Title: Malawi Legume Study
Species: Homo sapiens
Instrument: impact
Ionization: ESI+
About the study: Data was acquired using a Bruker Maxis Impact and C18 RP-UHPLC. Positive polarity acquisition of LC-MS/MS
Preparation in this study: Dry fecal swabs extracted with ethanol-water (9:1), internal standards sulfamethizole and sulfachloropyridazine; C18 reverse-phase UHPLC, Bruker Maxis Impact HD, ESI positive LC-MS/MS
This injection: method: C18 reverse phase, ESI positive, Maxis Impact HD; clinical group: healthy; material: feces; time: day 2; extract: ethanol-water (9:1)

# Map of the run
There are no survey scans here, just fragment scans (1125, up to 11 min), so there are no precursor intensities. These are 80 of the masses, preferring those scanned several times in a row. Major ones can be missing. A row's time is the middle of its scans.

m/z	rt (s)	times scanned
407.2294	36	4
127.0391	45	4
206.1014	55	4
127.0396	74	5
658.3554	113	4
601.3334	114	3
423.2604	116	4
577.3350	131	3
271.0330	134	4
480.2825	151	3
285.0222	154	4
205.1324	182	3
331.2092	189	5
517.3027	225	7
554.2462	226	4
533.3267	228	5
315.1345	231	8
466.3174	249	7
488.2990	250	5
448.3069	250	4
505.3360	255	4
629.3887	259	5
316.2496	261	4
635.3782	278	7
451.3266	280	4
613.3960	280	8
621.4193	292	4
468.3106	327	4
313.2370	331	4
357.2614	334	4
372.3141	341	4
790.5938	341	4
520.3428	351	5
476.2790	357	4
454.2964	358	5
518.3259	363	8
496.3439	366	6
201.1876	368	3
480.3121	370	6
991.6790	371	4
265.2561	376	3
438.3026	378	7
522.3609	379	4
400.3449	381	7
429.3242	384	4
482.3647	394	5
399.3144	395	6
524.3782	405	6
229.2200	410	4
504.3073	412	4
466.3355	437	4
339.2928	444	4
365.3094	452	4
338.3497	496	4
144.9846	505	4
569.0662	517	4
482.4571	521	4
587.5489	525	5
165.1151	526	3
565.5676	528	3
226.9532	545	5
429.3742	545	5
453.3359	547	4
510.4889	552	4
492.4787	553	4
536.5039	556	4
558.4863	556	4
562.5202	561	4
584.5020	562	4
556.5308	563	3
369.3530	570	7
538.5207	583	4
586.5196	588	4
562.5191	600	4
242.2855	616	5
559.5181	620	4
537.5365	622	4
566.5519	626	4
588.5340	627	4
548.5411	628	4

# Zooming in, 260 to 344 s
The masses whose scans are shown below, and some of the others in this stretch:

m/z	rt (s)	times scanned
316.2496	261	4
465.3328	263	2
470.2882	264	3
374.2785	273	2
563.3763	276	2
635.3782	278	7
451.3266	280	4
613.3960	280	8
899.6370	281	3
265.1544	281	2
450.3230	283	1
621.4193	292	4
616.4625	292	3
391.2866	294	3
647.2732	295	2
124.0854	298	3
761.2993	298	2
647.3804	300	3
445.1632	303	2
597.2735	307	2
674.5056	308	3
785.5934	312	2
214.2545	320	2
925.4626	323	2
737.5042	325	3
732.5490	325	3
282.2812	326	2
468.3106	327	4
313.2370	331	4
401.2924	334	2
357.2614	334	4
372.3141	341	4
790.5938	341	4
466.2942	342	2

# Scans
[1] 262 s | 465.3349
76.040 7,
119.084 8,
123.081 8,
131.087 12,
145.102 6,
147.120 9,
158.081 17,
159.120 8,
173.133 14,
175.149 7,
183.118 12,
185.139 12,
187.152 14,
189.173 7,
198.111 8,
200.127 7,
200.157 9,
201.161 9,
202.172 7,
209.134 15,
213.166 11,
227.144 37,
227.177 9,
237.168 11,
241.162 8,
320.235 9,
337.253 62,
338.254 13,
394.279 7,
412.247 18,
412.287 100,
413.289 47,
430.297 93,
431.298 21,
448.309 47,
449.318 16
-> Tentative composition C26H45N2O5+. Estimated probability 0.58.
Fragment ions:
76.040: C2H6NO2+
123.081: C8H11O+
145.102: C11H13+
158.081: C7H12NO3+
173.133: C13H17+
175.149: C13H19+
183.118: C14H15+
198.111: C10H16NO3+
200.127: C10H18NO3+
201.161: C10H21N2O2+
209.134: C16H17+
213.166: C16H21+
227.144: C16H19O+
227.177: C12H23N2O2+
237.168: C11H25O5+
337.253: C24H33O+
412.287: C26H38NO3+ (2 H2O + NH3 lost)
430.297: C26H40NO4+ (H2O + NH3 lost)
448.309: C26H42NO5+ (NH3 lost)

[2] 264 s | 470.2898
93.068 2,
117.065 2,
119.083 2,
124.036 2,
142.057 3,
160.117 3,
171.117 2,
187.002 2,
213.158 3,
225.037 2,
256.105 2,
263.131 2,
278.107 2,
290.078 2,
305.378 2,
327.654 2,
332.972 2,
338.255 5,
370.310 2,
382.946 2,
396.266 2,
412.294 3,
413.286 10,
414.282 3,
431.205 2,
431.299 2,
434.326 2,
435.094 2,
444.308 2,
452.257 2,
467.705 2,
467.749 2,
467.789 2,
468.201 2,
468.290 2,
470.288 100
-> Fragments with one fitting formula: 171.117 C13H15+, 117.065 C4H9N2O2+. No formula scored well. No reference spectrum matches.

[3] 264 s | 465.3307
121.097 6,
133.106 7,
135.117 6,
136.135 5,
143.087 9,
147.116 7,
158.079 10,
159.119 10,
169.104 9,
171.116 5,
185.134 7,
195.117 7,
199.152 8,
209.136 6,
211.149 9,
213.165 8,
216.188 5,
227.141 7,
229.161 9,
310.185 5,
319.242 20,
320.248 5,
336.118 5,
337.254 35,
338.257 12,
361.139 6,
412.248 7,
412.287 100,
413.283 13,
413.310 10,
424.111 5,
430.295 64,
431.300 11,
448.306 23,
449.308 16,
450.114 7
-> Tentative composition C26H45N2O5+. Estimated probability 0.52. Likely class: Steroids and steroid derivatives.
Fragment ions:
121.097: C4H13N2O2+
135.117: C10H15+
147.116: C11H15+
171.116: C13H15+
185.134: C14H17+
195.117: C15H15+
211.149: C16H19+
213.165: C16H21+
227.141: C11H19N2O3+
319.242: C24H31+
337.254: C24H33O+
412.287: C26H38NO3+ (2 H2O + NH3 lost)
413.283: C25H37N2O3+
430.295: C26H40NO4+ (H2O + NH3 lost)
448.306: C26H42NO5+ (NH3 lost)

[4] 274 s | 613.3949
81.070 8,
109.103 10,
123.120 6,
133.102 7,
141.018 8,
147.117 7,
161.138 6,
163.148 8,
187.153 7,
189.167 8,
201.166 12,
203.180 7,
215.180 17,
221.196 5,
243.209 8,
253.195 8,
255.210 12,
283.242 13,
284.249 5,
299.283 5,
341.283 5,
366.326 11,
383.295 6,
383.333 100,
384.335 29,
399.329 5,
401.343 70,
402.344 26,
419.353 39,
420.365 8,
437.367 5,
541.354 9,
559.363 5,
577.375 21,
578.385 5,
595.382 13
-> Likely formula C33H56O10 ([M+H]+, ion C33H57O10+). Estimated probability 0.73.
Fragment ions:
81.070: C6H9+
133.102: C10H13+
141.018: C6H5O4+
147.117: C11H15+
163.148: C12H19+
203.180: C15H23+
215.180: C16H23+
243.209: C18H27+
253.195: C19H25+
255.210: C19H27+
283.242: C21H31+
341.283: C24H37O+
383.333: C27H43O+
399.329: C27H43O2+
401.343: C27H45O2+
419.353: C27H47O3+ (C6H10O7 lost)
541.354: C33H49O6+
559.363: C33H51O7+ (3 H2O lost)
577.375: C33H53O8+ (2 H2O lost)
595.382: C33H55O9+ (H2O lost)

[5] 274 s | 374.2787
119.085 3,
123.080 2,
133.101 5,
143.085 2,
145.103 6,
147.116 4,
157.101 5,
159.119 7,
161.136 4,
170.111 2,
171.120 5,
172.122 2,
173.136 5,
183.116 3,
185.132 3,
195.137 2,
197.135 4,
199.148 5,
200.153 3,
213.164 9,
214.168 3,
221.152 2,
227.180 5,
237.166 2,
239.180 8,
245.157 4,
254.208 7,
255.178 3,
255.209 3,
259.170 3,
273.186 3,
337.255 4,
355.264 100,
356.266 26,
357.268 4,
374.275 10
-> Fragments with one fitting formula: 157.101 C12H13+, 133.101 C10H13+. Ranked ion formulas (unconfirmed): C22H36N3O2+ 0.33. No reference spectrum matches.

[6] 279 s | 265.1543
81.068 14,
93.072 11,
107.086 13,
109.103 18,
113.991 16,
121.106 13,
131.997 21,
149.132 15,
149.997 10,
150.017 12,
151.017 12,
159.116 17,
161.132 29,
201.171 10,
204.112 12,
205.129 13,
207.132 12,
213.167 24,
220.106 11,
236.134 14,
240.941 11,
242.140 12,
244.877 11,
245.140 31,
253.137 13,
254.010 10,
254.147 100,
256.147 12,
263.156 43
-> Tentative composition C14H21N2O3+. The call may need more than this one scan. Some main peaks are unassigned, so the spectrum may be mixed.

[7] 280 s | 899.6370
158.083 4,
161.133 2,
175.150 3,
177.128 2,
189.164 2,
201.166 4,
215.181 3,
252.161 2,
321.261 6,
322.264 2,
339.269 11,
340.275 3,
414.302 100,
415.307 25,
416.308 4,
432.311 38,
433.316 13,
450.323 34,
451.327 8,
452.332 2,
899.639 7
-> The ion is C52H87N2O10+. Estimated probability 1.00.
Fragment ions:
201.166: C15H21+
339.269: C24H35O+
414.302: C26H40NO3+
432.311: C26H42NO4+
450.323: C26H44NO5+
899.639: C52H87N2O10+ precursor

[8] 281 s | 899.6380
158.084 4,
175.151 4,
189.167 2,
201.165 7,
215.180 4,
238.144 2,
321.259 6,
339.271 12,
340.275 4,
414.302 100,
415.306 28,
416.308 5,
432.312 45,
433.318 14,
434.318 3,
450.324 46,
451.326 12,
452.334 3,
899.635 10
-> The ion is C52H87N2O10+. Estimated probability 1.00.
Fragment ions:
201.165: C15H21+
321.259: C24H33+
414.302: C26H40NO3+
432.312: C26H42NO4+
450.324: C26H44NO5+
899.635: C52H87N2O10+ precursor

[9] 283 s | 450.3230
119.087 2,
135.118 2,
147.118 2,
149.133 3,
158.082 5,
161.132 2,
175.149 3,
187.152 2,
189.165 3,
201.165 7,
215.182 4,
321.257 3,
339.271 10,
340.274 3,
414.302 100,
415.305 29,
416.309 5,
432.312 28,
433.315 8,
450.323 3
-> Putatively Glycoursodeoxycholic acid (C26H43NO5, [M+H]+): CC(CCC(=O)NCC(=O)O)C1CCC2C3C(O)CC4CC(O)CCC4(C)C3CCC12C.
Fragment ions:
135.118: C10H15+
147.118: C11H15+
158.082: C7H12NO3+ (piece *C(C)CCC(=O)NCC(=O)O)
161.132: C12H17+
175.149: C13H19+
189.165: C14H21+
201.165: C15H21+
321.257: C24H33+
339.271: C24H35O+
414.302: C26H40NO3+ (2 H2O lost)
432.312: C26H42NO4+ (H2O lost)
450.323: C26H44NO5+ precursor

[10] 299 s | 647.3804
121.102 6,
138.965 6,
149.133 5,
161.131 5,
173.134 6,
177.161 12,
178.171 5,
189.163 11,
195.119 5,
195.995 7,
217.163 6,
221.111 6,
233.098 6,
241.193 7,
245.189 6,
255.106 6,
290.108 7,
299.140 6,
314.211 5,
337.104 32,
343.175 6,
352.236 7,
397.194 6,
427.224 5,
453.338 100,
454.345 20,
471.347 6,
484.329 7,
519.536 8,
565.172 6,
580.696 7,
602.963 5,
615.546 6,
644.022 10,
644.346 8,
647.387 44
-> The ion is C36H55O10+. Estimated probability 0.98.
Fragment ions:
121.102: C9H13+
149.133: C11H17+
173.134: C13H17+
189.163: C14H21+
233.098: C17H13O+
245.189: C17H25O+
255.106: C9H19O8+
343.175: C17H27O7+
453.338: C30H45O3+ (C6H10O7 lost)
471.347: C30H47O4+ (C6H8O6 lost)
Ranked candidates for C36H54O10 [M+H]+:
CC1(C(=O)O)CCC2(C)CCC3(C)C(=CC(=O)C4C5(C)CCC(OC6OC(C(=O)O)C(O)C(O)C6O)C(C)(C)C5CCC43C)C2C1 0.10
not listed 0.90

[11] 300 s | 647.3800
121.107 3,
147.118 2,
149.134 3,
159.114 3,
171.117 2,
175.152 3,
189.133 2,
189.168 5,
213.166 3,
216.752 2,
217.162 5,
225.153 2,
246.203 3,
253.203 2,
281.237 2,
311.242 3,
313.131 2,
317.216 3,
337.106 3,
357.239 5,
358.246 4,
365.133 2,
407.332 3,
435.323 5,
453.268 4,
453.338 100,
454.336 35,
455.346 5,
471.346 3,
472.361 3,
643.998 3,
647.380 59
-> Likely formula C36H54O10 ([M+H]+, ion C36H55O10+). Estimated probability 0.79.
Fragment ions:
435.323: C30H43O2+
453.338: C30H45O3+ (C6H10O7 lost)
647.380: C36H55O10+ precursor
Ranked candidates for C36H54O10 [M+H]+:
CC1(C(=O)O)CCC2(C)CCC3(C)C(=CC(=O)C4C5(C)CCC(OC6OC(C(=O)O)C(O)C(O)C6O)C(C)(C)C5CCC43C)C2C1 0.16
CC1(C)CCC2(C(=O)O)CCC3(C)C(=CCC4C5(C)CCC(OC6OC7C(O)C(=O)OC7C6O)C(C)(CO)C5CCC43C)C2C1O 0.04
not listed 0.80

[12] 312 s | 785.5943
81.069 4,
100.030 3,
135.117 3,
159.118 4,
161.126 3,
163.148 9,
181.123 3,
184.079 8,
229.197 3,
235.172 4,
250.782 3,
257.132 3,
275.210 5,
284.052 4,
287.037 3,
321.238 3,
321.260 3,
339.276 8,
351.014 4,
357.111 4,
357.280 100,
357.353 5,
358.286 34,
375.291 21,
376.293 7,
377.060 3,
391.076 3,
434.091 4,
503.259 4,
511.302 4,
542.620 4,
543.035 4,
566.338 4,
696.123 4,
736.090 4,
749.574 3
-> The ion is C48H81O8+. Estimated probability 0.99.
Fragment ions:
81.069: C6H9+
163.148: C12H19+
357.280: C24H37O2+
357.353: C26H45+
375.291: C24H39O3+

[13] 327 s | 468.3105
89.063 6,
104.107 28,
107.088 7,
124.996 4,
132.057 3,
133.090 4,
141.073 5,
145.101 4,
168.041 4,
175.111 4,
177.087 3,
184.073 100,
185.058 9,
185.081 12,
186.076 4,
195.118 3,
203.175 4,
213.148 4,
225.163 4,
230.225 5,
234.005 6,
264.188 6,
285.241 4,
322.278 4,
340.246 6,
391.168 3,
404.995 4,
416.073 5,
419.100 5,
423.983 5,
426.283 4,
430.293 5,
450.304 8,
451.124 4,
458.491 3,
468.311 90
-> lysophosphatidylcholine; LPC 14:0; C22H46NO7P; [M+H]+.
Fragment ions:
104.107: C5H14NO+
175.111: C12H15O+
184.073: C5H15NO4P+
185.058: C5H14O5P+
185.081: C9H13O4+
285.241: C17H33O3+ (C5H14NO4P lost)
340.246: C19H34NO4+
430.293: C19H45NO7P+ (C3H2 lost)
468.311: C22H47NO7P+ precursor

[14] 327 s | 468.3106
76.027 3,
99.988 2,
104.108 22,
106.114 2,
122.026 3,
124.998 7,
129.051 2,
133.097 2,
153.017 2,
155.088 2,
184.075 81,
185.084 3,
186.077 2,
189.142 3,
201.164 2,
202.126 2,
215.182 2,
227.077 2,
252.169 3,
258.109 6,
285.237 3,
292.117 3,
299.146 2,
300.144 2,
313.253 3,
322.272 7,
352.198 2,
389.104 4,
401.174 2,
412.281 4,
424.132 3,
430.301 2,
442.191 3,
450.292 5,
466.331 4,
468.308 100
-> Lipid: LPC 14:0 (C22H46NO7P, [M+H]+).
Fragment ions:
104.108: C5H14NO+
258.109: C8H21NO6P+
322.272: C20H36NO2+
412.281: C19H43NO6P+ (C3H4O lost)
468.308: C22H47NO7P+ precursor

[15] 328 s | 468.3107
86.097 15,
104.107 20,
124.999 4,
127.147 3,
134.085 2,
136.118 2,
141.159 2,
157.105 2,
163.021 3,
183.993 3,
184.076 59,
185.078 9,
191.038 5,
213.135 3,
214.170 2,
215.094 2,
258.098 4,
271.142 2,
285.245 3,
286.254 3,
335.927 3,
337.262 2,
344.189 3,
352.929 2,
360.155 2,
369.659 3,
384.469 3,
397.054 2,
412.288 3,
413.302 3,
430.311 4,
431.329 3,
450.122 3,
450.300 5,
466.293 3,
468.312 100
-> The ion is C22H47NO7P+. Estimated probability 0.98.
Fragment ions:
86.097: C5H12N+
104.107: C5H14NO+
124.999: C2H6O4P+
127.147: C9H19+
184.076: C12H10NO+
286.254: C20H32N+
413.302: C20H46O6P+ (C2HNO lost)
450.300: C22H45NO6P+ (H2O lost)
468.312: C22H47NO7P+ precursor

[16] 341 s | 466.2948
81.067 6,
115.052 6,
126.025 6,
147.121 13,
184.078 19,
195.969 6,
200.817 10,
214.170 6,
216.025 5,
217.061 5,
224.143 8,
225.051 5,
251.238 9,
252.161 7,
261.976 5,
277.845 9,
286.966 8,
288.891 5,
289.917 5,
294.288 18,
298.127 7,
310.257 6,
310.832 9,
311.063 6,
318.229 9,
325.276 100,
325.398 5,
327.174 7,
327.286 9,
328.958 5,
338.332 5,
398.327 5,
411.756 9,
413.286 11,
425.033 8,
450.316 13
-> The ion is C22H45NO7P+. Estimated probability 0.92. Likely class: Glycerophospholipids.
Fragment ions:
251.238: C17H31O+
252.161: C14H22NO3+
325.276: C20H37O3+ (C2H8NO4P lost)

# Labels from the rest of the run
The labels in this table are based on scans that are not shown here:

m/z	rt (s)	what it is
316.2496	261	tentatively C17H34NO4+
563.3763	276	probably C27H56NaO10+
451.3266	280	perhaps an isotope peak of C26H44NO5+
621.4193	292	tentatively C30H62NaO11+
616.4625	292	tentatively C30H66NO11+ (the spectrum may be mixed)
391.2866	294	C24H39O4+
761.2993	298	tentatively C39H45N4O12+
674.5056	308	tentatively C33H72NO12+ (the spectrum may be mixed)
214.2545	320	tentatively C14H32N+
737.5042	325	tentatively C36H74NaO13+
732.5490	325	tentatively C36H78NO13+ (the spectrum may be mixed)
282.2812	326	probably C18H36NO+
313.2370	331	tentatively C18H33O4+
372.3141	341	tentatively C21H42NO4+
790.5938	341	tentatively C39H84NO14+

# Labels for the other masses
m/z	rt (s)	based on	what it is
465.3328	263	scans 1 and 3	tentatively C26H45N2O5+
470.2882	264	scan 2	unassigned
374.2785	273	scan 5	unassigned
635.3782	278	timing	probably [M+Na]+ of the molecule that gives 613.3960 (C33H56O10)
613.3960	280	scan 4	probably C33H56O10 [M+H]+
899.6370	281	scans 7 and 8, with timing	probably [2M+H]+ of the molecule that gives 450.3230 (putatively Glycoursodeoxycholic acid)
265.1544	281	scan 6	tentatively C14H21N2O3+ (the spectrum may be mixed)
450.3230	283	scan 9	putatively Glycoursodeoxycholic acid, C26H43NO5 [M+H]+
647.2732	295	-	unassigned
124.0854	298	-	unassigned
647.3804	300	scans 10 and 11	probably C36H54O10 [M+H]+
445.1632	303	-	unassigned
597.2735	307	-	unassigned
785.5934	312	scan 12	C48H81O8+
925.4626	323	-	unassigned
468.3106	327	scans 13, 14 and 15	LPC 14:0, C22H46NO7P [M+H]+
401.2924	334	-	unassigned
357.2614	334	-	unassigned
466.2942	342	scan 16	C22H45NO7P+

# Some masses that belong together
- At 280 s, 2 masses probably come from one molecule, C33H56O10: 613.3960 [M+H]+ and 635.3782 [M+Na]+.
- At 283 s, 2 masses probably come from one molecule, putatively Glycoursodeoxycholic acid (C26H43NO5): 450.3230 [M+H]+ and 899.6370 [2M+H]+.